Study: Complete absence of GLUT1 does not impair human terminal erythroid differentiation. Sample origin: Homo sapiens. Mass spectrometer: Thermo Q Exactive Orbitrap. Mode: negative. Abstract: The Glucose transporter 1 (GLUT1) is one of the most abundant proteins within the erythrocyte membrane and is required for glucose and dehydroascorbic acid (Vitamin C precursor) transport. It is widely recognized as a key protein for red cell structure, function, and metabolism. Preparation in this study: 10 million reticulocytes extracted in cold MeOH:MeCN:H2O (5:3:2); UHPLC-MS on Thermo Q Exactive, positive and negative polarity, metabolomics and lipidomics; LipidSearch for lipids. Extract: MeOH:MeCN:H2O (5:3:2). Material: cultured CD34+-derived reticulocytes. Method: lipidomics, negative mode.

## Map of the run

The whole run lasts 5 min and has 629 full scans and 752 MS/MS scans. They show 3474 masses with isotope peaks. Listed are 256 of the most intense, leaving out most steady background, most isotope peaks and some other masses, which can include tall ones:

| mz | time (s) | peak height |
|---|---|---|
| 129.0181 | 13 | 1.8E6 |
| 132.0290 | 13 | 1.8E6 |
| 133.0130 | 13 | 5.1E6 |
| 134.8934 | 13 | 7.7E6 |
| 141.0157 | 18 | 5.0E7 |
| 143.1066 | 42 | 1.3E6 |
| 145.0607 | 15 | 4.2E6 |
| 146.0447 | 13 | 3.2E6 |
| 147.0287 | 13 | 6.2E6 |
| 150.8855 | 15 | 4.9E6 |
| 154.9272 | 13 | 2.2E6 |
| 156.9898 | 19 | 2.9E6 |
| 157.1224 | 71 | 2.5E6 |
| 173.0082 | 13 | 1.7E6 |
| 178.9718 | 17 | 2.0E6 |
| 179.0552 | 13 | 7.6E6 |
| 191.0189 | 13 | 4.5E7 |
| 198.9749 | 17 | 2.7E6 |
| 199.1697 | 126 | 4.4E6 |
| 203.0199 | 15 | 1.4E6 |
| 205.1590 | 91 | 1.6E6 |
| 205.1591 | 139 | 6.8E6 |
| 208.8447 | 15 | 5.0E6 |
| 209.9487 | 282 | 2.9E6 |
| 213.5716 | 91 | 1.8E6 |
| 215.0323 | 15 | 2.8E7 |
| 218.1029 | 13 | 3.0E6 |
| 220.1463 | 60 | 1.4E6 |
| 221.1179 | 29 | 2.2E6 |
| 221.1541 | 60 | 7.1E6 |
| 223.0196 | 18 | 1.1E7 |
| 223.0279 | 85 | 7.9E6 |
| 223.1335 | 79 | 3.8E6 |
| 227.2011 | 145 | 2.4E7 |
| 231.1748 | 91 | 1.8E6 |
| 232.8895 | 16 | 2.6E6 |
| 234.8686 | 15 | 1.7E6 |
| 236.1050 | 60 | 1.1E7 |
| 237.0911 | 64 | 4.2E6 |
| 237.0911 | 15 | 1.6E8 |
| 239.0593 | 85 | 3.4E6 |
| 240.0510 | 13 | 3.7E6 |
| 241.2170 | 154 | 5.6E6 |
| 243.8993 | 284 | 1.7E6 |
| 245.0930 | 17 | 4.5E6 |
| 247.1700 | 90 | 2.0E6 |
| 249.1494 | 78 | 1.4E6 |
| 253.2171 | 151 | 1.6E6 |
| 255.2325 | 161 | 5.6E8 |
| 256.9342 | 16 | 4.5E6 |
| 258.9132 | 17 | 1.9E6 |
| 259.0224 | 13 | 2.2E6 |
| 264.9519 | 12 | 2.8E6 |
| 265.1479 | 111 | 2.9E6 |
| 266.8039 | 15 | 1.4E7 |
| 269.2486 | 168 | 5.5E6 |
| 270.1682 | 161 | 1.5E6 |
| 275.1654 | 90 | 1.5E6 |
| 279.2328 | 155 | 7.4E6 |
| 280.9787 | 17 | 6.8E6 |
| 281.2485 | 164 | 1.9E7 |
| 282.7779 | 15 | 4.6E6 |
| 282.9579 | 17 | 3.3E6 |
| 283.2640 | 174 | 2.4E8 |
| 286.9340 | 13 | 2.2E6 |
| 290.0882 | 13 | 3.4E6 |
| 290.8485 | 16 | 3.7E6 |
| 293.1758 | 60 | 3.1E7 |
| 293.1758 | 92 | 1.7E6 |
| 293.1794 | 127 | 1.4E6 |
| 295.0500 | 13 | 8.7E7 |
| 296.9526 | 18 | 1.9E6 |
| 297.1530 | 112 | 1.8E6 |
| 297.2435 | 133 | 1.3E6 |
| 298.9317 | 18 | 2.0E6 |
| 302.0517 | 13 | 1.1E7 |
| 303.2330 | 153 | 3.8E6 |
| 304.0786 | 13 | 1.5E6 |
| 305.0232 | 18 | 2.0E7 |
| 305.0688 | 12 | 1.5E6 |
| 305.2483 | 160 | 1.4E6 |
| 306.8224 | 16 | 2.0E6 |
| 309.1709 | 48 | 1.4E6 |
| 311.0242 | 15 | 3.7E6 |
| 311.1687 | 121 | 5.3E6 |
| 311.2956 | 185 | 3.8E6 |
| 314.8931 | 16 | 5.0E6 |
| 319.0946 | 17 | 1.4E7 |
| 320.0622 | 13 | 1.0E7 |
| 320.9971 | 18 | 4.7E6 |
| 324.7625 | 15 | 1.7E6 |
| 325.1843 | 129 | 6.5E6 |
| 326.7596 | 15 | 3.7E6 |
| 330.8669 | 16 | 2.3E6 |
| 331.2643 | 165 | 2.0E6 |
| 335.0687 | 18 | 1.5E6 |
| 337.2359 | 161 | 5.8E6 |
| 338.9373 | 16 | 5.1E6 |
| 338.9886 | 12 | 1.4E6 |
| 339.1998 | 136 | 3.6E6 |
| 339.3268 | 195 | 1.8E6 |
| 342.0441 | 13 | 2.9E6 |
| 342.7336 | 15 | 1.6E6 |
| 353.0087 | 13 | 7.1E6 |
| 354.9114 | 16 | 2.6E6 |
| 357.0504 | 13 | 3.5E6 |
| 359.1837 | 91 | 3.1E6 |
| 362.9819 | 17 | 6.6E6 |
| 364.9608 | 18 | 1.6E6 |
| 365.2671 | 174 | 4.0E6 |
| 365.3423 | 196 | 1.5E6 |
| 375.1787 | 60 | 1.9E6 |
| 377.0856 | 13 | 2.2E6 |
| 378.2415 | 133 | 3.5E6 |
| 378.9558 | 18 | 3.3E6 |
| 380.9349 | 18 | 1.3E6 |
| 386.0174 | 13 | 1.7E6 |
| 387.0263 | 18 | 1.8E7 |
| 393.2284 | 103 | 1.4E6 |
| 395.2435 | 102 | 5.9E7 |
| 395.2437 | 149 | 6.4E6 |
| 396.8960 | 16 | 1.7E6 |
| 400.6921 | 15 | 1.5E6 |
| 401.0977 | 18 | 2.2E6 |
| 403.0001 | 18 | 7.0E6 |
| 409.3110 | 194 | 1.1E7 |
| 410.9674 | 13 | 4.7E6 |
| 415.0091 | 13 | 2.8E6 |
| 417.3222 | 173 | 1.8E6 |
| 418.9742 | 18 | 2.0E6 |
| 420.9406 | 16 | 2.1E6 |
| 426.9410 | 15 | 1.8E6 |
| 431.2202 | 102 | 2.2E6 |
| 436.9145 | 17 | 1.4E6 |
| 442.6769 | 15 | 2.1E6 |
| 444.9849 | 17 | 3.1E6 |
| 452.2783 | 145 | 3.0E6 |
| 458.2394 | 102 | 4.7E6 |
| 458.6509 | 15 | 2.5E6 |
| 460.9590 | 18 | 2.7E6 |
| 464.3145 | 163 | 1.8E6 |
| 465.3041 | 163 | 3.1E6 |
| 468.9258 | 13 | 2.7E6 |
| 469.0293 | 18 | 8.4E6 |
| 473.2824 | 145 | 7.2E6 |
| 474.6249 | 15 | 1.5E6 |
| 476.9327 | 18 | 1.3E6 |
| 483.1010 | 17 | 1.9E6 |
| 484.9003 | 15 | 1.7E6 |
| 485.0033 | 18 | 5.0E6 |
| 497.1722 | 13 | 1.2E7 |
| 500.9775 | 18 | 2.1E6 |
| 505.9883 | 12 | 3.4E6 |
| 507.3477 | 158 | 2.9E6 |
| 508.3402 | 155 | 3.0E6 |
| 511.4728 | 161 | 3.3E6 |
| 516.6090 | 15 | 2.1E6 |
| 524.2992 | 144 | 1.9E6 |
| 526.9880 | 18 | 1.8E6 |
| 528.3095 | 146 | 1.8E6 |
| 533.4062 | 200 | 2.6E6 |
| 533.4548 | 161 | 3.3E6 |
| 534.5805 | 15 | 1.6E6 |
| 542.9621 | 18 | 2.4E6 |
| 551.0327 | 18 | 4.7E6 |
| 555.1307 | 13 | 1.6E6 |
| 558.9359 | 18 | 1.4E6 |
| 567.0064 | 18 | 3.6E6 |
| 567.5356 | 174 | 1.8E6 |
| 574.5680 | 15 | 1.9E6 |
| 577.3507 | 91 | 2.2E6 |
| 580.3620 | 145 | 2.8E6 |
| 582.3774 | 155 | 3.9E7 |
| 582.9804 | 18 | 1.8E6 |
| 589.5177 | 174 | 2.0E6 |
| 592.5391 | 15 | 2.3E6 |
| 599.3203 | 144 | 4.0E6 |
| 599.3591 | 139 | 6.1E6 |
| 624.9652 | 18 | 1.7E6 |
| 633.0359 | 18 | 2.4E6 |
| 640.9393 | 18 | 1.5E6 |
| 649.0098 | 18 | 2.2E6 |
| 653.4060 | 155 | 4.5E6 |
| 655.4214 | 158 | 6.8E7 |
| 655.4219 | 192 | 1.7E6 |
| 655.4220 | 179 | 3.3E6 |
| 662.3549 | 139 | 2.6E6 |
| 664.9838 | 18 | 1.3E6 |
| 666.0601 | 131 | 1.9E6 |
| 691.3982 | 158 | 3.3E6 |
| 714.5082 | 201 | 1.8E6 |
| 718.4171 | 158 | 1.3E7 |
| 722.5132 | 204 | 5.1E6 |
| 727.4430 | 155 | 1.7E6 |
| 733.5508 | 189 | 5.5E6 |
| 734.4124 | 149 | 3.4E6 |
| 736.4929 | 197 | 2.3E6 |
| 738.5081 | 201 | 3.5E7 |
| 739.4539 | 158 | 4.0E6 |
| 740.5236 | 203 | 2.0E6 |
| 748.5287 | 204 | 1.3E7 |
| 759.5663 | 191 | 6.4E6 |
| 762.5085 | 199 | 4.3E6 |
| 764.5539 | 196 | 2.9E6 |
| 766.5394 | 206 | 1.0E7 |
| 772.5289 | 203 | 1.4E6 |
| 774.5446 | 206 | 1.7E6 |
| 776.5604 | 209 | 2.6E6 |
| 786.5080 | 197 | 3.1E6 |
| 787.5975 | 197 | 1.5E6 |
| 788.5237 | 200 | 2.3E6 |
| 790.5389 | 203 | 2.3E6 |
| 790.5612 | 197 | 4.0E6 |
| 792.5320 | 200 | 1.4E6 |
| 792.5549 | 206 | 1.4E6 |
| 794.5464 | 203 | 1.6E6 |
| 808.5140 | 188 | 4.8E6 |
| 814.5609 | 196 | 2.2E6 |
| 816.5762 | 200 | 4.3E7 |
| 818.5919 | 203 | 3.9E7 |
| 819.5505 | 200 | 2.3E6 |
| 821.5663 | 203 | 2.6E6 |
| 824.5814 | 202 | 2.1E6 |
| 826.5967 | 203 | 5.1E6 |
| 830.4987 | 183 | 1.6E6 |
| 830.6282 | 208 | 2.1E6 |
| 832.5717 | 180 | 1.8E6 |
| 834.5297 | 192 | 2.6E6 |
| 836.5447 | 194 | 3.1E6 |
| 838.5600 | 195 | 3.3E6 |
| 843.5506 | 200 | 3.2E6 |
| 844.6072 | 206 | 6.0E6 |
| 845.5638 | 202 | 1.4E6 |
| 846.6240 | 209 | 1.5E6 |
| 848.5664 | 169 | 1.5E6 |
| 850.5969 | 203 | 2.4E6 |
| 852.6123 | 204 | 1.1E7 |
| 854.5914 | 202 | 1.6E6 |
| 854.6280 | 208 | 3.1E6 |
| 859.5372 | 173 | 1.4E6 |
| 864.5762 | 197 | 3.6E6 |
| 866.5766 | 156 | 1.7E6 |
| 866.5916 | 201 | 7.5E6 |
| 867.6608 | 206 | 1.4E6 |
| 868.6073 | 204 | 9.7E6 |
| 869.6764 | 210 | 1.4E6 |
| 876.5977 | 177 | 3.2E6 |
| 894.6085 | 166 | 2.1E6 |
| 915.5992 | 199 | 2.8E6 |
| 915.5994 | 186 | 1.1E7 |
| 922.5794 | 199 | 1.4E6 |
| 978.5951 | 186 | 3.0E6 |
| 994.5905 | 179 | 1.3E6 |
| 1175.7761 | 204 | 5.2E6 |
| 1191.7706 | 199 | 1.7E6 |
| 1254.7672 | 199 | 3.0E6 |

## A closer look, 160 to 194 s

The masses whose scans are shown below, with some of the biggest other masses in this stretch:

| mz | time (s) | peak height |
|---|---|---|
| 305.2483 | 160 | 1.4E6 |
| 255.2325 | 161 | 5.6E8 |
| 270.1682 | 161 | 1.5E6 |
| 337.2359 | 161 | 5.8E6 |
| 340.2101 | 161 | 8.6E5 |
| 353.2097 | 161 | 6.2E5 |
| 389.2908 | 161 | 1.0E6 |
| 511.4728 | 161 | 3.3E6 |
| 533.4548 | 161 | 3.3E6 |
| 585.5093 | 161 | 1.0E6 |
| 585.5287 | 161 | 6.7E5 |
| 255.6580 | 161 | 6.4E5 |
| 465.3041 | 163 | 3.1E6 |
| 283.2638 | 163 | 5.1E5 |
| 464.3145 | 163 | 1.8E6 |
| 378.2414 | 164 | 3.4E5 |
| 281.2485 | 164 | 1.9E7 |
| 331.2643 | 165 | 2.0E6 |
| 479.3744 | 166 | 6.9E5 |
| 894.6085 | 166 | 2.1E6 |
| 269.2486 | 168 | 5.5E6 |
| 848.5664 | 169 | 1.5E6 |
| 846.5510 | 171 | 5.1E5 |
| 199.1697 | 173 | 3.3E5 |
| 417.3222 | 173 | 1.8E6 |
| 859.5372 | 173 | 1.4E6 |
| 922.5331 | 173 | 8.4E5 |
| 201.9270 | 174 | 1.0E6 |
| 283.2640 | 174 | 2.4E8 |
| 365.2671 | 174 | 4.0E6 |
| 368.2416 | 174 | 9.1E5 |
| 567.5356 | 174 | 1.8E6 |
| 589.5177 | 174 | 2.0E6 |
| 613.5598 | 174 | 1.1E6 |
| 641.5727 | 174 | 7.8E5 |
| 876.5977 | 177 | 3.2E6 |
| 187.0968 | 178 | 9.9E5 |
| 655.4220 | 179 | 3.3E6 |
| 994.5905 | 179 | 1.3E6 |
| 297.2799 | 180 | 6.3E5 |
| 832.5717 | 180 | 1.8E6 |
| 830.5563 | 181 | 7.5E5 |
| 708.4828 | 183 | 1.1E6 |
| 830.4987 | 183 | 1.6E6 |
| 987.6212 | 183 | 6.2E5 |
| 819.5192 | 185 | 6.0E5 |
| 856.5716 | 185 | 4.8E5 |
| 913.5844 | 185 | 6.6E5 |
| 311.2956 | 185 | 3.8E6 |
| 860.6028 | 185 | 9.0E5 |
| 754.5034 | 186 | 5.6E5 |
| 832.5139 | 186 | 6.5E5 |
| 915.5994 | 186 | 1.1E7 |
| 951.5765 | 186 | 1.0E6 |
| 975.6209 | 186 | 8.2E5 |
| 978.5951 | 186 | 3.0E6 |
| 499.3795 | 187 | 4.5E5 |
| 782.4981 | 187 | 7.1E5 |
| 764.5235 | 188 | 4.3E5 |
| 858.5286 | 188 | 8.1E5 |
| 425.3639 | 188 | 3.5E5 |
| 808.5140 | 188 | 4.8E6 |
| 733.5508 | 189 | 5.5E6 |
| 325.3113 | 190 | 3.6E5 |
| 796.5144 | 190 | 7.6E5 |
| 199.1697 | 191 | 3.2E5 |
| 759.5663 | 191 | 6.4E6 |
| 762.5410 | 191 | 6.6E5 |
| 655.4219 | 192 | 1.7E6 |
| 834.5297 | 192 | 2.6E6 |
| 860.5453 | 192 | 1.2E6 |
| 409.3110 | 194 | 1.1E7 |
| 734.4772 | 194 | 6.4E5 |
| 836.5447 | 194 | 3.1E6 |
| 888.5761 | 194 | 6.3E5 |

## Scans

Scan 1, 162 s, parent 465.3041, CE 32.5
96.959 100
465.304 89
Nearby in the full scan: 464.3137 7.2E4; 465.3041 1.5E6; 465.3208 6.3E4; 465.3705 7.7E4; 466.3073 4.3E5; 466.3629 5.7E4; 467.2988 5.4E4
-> The ion is C27H45O4S-.

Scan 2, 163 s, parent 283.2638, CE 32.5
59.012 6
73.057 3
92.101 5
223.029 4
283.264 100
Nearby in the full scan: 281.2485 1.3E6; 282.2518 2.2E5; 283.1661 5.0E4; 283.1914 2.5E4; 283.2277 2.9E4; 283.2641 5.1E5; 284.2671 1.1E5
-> Tentative composition C18H35O2-.

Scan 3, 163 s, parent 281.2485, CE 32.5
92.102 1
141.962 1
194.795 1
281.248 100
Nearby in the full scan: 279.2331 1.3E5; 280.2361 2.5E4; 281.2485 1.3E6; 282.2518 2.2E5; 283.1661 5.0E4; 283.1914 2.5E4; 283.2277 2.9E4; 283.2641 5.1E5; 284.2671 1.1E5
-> The ion is C18H33O2-. May be an in-source fragment.

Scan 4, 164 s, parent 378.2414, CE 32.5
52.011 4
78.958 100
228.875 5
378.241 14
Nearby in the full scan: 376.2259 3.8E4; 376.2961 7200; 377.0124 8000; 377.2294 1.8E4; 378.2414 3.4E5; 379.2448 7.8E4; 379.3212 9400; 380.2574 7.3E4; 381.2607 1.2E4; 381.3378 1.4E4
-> The ion is C18H37NO5P-. Some main peaks are unassigned, so the spectrum may be mixed.

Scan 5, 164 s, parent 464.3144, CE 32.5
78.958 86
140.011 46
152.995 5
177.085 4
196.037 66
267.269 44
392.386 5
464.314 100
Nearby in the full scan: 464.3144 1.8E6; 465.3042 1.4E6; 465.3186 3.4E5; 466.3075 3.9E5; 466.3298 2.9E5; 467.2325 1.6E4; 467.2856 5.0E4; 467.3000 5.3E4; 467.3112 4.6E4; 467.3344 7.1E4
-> The ion is C23H47NO6P-. Class: Glycerophospholipids.
Peaks:
  140.011 C2H7NO4P-
  152.995 C3H6O5P-
  196.037 C5H11NO5P-
  267.269 C18H35O-
  464.314 precursor

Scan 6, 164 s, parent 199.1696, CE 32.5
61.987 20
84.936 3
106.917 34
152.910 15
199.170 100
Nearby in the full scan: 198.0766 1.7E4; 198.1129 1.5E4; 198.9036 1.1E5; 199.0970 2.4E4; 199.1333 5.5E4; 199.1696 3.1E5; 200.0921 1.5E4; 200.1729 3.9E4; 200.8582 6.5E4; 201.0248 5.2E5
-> Tentative composition C12H23O2-.

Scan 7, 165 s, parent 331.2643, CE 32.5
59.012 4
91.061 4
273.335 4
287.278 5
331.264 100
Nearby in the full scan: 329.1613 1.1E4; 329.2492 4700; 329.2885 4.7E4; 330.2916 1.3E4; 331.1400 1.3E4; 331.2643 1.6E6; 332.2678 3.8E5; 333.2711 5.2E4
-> Tentative composition C22H35O2-. May be an in-source fragment.

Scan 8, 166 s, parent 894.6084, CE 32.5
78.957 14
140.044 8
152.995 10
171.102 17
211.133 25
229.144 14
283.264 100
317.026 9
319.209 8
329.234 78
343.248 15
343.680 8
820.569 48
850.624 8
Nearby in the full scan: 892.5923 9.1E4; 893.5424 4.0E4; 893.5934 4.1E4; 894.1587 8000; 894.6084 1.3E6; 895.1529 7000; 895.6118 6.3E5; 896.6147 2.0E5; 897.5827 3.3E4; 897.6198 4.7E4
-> Probably PC 36:1;O3, C44H86NO11P, as [M+CH3COO]-.
Peaks:
  152.995 C3H6O5P-
  171.102 C9H15O3-
  211.133 C12H19O3-
  229.144 C12H21O4-
  283.264 C18H35O2-
  317.026 C8H14O11P-
  329.234 C21H31NO2-•
  343.248 C19H35O5-
  820.569 C43H83NO11P-

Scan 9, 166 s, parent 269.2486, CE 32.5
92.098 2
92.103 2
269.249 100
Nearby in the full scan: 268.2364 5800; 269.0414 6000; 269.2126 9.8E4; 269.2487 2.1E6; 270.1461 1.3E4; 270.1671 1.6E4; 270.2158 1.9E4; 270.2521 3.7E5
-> Tentative composition C17H33O2-. A better scan would help confirm this.

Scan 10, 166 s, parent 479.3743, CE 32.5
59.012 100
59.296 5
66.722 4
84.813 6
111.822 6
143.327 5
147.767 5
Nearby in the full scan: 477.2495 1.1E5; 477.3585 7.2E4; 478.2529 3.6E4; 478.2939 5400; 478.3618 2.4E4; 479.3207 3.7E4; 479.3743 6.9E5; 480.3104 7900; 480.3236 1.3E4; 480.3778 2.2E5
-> Tentative composition C29H51O5-. A better scan would help confirm this.

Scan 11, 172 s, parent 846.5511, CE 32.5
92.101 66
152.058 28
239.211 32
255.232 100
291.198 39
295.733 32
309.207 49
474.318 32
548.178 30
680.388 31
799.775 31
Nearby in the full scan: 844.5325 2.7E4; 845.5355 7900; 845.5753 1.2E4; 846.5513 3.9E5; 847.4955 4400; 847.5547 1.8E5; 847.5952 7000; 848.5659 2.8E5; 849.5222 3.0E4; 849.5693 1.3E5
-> Tentative composition C44H81NO12P-.
Peaks:
  255.232 C16H31O2-
  291.198 C21H25N-•
  474.318 C21H49NO8P-
  680.388 C33H61O12P-•

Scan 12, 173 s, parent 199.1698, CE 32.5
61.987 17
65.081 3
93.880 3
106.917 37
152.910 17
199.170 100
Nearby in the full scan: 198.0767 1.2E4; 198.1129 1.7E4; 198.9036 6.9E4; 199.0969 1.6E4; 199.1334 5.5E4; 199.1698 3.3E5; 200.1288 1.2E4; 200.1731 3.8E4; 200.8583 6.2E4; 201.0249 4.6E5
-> Tentative composition C12H23O2-.

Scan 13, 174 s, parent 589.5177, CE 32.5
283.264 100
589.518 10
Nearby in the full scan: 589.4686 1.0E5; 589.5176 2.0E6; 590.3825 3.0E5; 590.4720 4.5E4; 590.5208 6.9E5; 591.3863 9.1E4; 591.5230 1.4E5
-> The ion is C36H70NaO4-. Another ion of the same compound would help confirm this.
Peaks:
  283.264 C18H35O2-
  589.518 precursor

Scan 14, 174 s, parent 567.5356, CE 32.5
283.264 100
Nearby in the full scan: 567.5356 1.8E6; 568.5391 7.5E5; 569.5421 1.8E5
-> The ion is C36H71O4-.
Peaks:
  283.264 C18H35O2-

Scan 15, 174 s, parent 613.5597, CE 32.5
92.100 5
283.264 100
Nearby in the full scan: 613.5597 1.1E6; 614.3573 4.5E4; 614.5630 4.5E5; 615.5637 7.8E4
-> Tentative formulas, best first: C38H77O3S- 0.08.

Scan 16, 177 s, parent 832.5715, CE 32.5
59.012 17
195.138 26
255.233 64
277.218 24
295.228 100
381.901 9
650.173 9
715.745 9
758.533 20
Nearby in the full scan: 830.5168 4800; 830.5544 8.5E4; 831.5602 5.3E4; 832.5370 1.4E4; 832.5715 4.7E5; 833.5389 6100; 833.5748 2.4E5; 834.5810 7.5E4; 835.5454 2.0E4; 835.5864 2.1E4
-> Level 3: C42H80NO9P | [M+CH3COO]- | PC 34:2;O or isomer. (phosphatidylcholine).
Peaks:
  195.138 C12H19O2-
  255.233 C16H31O2-
  295.228 C18H31O3-
  758.533 C41H77NO9P-

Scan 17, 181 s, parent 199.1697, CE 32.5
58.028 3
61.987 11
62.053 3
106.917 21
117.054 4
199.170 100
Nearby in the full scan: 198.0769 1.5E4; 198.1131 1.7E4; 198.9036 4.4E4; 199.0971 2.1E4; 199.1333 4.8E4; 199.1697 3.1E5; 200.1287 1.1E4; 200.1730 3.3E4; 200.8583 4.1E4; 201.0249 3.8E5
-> Tentative composition C12H23O2-. A better scan would help confirm this.

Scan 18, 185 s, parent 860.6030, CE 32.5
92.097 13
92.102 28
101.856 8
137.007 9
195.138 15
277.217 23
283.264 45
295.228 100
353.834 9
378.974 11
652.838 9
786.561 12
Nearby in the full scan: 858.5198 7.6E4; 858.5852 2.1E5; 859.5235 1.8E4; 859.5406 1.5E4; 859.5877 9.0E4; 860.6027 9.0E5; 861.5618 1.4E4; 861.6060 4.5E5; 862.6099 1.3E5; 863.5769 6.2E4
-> Lipid PC 36:2;O (C44H84NO9P, [M+CH3COO]-); chains and positions are not fixed.
Peaks:
  195.138 C12H19O2-
  277.217 C18H29O2-
  283.264 C18H35O2-
  295.228 C18H31O3-
  786.561 C43H81NO9P-

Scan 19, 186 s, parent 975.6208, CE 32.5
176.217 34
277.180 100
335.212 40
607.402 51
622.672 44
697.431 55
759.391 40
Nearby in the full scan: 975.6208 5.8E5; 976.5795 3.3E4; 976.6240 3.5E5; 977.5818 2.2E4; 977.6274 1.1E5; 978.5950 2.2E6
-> Tentatively CC(C)(C)c1cc(CCC(=O)OCC(CO)(COC(=O)CCc2cc(C(C)(C)C)c(O)c(C(C)(C)C)c2)COC(=O)CCc2cc(C(C)(C)C)c(O)c(C(C)(C)C)c2)cc(C(C)(C)C)c1O (C56H84O10, [M+CH3COO]-). Class: Benzene and substituted derivatives. Another ion of the same compound would help confirm this.
Peaks:
  277.180 C17H25O3-
  607.402 C31H59O11-
  697.431 C41H61O9-

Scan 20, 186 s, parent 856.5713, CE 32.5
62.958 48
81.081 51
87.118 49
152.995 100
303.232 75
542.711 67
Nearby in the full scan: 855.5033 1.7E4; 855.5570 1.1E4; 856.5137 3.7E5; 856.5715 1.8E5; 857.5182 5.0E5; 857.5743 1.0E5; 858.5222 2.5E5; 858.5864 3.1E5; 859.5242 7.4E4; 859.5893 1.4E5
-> Tentative composition C46H83NO11P-. Class: Glycerophospholipids. The spectrum may be mixed.
Peaks:
  87.118 C6H15-
  152.995 C3H6O5P-
  303.232 C20H31O2-

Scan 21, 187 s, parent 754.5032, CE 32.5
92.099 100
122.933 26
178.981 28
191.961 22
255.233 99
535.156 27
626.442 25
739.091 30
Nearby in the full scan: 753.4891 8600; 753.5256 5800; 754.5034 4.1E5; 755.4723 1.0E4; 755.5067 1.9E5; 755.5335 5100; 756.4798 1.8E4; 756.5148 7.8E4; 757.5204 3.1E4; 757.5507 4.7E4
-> Tentative composition C41H73NO9P-. Some main peaks are unassigned, so the spectrum may be mixed.

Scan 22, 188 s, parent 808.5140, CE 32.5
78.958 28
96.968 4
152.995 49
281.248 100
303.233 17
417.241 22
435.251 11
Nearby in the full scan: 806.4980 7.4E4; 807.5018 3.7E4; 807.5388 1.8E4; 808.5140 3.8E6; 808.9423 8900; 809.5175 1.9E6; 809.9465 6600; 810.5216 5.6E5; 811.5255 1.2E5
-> Likely formula C44H76NO10P ([M-H]-, ion C44H75NO10P-). Class: Glycerophospholipids.
Peaks:
  152.995 C3H6O5P-
  281.248 C18H33O2-
  303.233 C20H31O2-

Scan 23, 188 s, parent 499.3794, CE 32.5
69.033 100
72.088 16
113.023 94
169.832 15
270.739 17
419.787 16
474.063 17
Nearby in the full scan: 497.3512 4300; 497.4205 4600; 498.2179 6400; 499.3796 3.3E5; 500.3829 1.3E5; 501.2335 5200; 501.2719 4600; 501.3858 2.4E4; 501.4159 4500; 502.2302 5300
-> Tentative composition C32H51O4-. Some main peaks are unassigned, so the spectrum may be mixed.

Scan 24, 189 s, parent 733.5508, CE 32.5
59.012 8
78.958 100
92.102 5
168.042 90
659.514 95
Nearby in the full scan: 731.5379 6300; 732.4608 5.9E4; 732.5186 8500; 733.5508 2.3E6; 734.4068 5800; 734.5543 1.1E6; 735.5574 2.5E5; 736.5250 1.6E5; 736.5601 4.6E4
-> The ion is C39H78N2O8P-.

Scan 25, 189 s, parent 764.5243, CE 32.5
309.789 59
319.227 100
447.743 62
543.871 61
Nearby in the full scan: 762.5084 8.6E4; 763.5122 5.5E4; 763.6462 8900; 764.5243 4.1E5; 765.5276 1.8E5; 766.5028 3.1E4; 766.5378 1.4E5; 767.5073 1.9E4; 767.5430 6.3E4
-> Probably PE O-38:6;O, C43H76NO8P, as [M-H]-. Some main peaks are unassigned, so the spectrum may be mixed.

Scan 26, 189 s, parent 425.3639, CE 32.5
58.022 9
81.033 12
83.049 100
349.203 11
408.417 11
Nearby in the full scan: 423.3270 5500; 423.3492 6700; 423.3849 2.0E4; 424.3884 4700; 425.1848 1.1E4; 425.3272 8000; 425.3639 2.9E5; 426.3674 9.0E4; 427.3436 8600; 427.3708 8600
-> Tentative composition C26H49O4-. Some main peaks are unassigned, so the spectrum may be mixed.

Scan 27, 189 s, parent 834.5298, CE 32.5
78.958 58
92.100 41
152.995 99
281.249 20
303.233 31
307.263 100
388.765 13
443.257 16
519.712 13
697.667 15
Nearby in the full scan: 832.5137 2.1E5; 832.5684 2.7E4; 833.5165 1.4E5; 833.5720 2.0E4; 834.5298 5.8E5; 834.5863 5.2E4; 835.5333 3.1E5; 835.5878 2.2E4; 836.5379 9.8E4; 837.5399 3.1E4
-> Likely formula C46H78NO10P ([M-H]-, ion C46H77NO10P-). Class: Glycerophospholipids.
Peaks:
  152.995 C3H6O5P-
  303.233 C20H31O2-
  307.263 C20H35O2-

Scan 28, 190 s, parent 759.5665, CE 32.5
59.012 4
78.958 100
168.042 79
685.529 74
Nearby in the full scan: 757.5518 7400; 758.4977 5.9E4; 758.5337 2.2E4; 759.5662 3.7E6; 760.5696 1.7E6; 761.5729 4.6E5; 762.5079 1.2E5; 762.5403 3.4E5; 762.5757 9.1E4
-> The ion is C41H80N2O8P-. Class: Sphingolipids.
Peaks:
  168.042 C4H11NO4P-
  685.529 C38H74N2O6P-

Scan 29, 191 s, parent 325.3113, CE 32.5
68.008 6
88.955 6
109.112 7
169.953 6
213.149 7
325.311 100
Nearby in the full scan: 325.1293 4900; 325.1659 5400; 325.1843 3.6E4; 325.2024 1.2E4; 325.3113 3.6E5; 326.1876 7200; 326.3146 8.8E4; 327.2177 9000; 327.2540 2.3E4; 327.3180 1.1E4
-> Tentative composition C21H41O2-.

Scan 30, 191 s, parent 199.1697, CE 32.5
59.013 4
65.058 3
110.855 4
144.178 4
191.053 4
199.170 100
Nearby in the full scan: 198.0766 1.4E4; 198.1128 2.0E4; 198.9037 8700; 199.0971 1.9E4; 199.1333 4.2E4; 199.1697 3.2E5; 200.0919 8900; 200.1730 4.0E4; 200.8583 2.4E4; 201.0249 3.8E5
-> Tentative composition C12H23O2-. A better scan would help confirm this.

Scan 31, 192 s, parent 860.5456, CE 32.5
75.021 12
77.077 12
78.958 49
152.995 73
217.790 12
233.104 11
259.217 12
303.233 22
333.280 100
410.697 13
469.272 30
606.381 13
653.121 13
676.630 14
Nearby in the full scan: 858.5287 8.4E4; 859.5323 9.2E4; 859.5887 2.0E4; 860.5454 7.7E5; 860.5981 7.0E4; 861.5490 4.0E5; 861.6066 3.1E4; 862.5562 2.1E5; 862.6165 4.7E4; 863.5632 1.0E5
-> Tentative composition C46H80NNaO10P-. Another ion of the same compound would help confirm this.
Peaks:
  233.104 C13H15NO3-•
  303.233 C20H31O2-

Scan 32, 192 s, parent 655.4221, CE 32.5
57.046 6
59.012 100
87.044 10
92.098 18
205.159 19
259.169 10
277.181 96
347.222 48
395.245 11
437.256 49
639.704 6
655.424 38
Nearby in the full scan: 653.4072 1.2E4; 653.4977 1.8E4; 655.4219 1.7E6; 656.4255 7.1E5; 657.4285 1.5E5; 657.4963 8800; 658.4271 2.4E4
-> Tentative composition C39H59O8-. The call may need more than this one scan.

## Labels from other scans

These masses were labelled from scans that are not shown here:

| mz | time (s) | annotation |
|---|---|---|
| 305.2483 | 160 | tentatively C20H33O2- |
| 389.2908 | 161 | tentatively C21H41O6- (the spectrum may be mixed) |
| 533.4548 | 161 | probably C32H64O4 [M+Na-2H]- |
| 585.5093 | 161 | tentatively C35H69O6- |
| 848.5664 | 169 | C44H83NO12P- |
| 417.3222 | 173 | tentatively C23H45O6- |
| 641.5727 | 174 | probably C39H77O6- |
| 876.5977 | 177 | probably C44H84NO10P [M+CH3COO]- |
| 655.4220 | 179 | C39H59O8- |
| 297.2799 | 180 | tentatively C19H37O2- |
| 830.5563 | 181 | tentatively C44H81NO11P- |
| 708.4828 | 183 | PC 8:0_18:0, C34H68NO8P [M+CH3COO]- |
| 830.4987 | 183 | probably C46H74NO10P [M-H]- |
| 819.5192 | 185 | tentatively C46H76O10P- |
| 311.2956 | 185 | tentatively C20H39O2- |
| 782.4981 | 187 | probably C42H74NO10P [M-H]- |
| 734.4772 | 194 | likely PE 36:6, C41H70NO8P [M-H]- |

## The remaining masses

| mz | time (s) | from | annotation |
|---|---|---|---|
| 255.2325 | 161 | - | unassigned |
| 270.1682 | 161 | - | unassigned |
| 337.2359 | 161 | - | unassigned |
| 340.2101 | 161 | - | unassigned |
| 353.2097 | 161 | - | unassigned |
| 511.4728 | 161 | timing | probably [M-H]- of the molecule that gives 533.4548 (C32H64O4) |
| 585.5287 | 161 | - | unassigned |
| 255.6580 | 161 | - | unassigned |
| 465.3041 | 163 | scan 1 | probably C27H45O4S- |
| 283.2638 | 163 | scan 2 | tentatively C18H35O2- |
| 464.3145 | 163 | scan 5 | C23H47NO6P- |
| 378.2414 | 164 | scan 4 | probably C18H37NO5P- (the spectrum may be mixed) |
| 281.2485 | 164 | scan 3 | probably C18H33O2- |
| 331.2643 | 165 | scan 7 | tentatively C22H35O2- |
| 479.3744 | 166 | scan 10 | tentatively C29H51O5- |
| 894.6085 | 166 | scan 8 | likely PC 36:1;O3, C44H86NO11P [M+CH3COO]- |
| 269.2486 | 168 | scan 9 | tentatively C17H33O2- |
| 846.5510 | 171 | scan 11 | tentatively C44H81NO12P- |
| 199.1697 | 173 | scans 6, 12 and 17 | tentatively C12H23O2- |
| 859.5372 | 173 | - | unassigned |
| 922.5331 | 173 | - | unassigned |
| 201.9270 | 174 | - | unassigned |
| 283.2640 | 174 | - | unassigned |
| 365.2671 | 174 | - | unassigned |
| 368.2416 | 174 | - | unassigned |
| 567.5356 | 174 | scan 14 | C36H71O4- |
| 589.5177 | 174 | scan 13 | probably C36H70NaO4- |
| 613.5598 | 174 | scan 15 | unassigned |
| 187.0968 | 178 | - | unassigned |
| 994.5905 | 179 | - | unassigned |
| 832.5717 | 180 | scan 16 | tentatively PC 34:2;O or an isomer, C42H80NO9P [M+CH3COO]- |
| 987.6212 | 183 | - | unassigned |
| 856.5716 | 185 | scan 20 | tentatively C46H83NO11P- (the spectrum may be mixed) |
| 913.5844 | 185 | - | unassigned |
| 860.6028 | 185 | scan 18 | PC 36:2;O, C44H84NO9P [M+CH3COO]- |
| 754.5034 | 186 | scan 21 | tentatively C41H73NO9P- (the spectrum may be mixed) |
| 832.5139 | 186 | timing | probably [M-H+HCOONa]- of the molecule that gives 764.5235 (likely PE O-38:6;O) |
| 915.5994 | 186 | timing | probably [M-H]- of the molecule that gives 975.6209 (C56H84O10), usually a lab contaminant |
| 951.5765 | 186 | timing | probably [M+Cl]- of the molecule that gives 975.6209 (C56H84O10), usually a lab contaminant |
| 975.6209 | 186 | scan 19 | tentatively CC(C)(C)c1cc(CCC(=O)OCC(CO)(COC(=O)CCc2cc(C(C)(C)C)c(O)c(C(C)(C)C)c2)COC(=O)CCc2cc(C(C)(C)C)c(O)c(C(C)(C)C)c2)cc(C(C)(C)C)c1O, C56H84O10 [M+CH3COO]-, usually a lab contaminant |
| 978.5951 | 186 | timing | probably [M+NO3]- of the molecule that gives 975.6209 (C56H84O10), usually a lab contaminant |
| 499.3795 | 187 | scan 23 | tentatively C32H51O4- (the spectrum may be mixed) |
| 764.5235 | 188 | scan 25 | likely PE O-38:6;O, C43H76NO8P [M-H]- (the spectrum may be mixed) |
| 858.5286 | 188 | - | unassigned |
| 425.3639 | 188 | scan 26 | tentatively C26H49O4- (the spectrum may be mixed) |
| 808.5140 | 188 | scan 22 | probably C44H76NO10P [M-H]- |
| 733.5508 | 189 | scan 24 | probably C39H78N2O8P- |
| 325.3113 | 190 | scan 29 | tentatively C21H41O2- |
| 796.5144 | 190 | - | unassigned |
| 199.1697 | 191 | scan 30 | tentatively C12H23O2- |
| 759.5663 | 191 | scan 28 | C41H80N2O8P- |
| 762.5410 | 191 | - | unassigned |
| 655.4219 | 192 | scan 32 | tentatively C39H59O8- |
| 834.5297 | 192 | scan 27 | probably C46H78NO10P [M-H]- |
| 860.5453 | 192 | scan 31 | tentatively C46H80NNaO10P- |
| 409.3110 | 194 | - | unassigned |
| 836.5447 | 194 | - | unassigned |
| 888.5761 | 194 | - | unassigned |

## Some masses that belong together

- At 161 s, 2 masses probably come from one molecule, C32H64O4: 533.4548 [M+Na-2H]- and 511.4728 [M-H]-.
- At 186 s, 4 masses probably come from one molecule, tentatively CC(C)(C)c1cc(CCC(=O)OCC(CO)(COC(=O)CCc2cc(C(C)(C)C)c(O)c(C(C)(C)C)c2)COC(=O)CCc2cc(C(C)(C)C)c(O)c(C(C)(C)C)c2)cc(C(C)(C)C)c1O (C56H84O10), usually a lab contaminant: 975.6209 [M+CH3COO]-, 915.5994 [M-H]-, 951.5765 [M+Cl]- and 978.5951 [M+NO3]-.
- At 188 s, 2 masses probably come from one molecule, likely PE O-38:6;O (C43H76NO8P): 764.5235 [M-H]- and 832.5139 [M-H+HCOONa]-.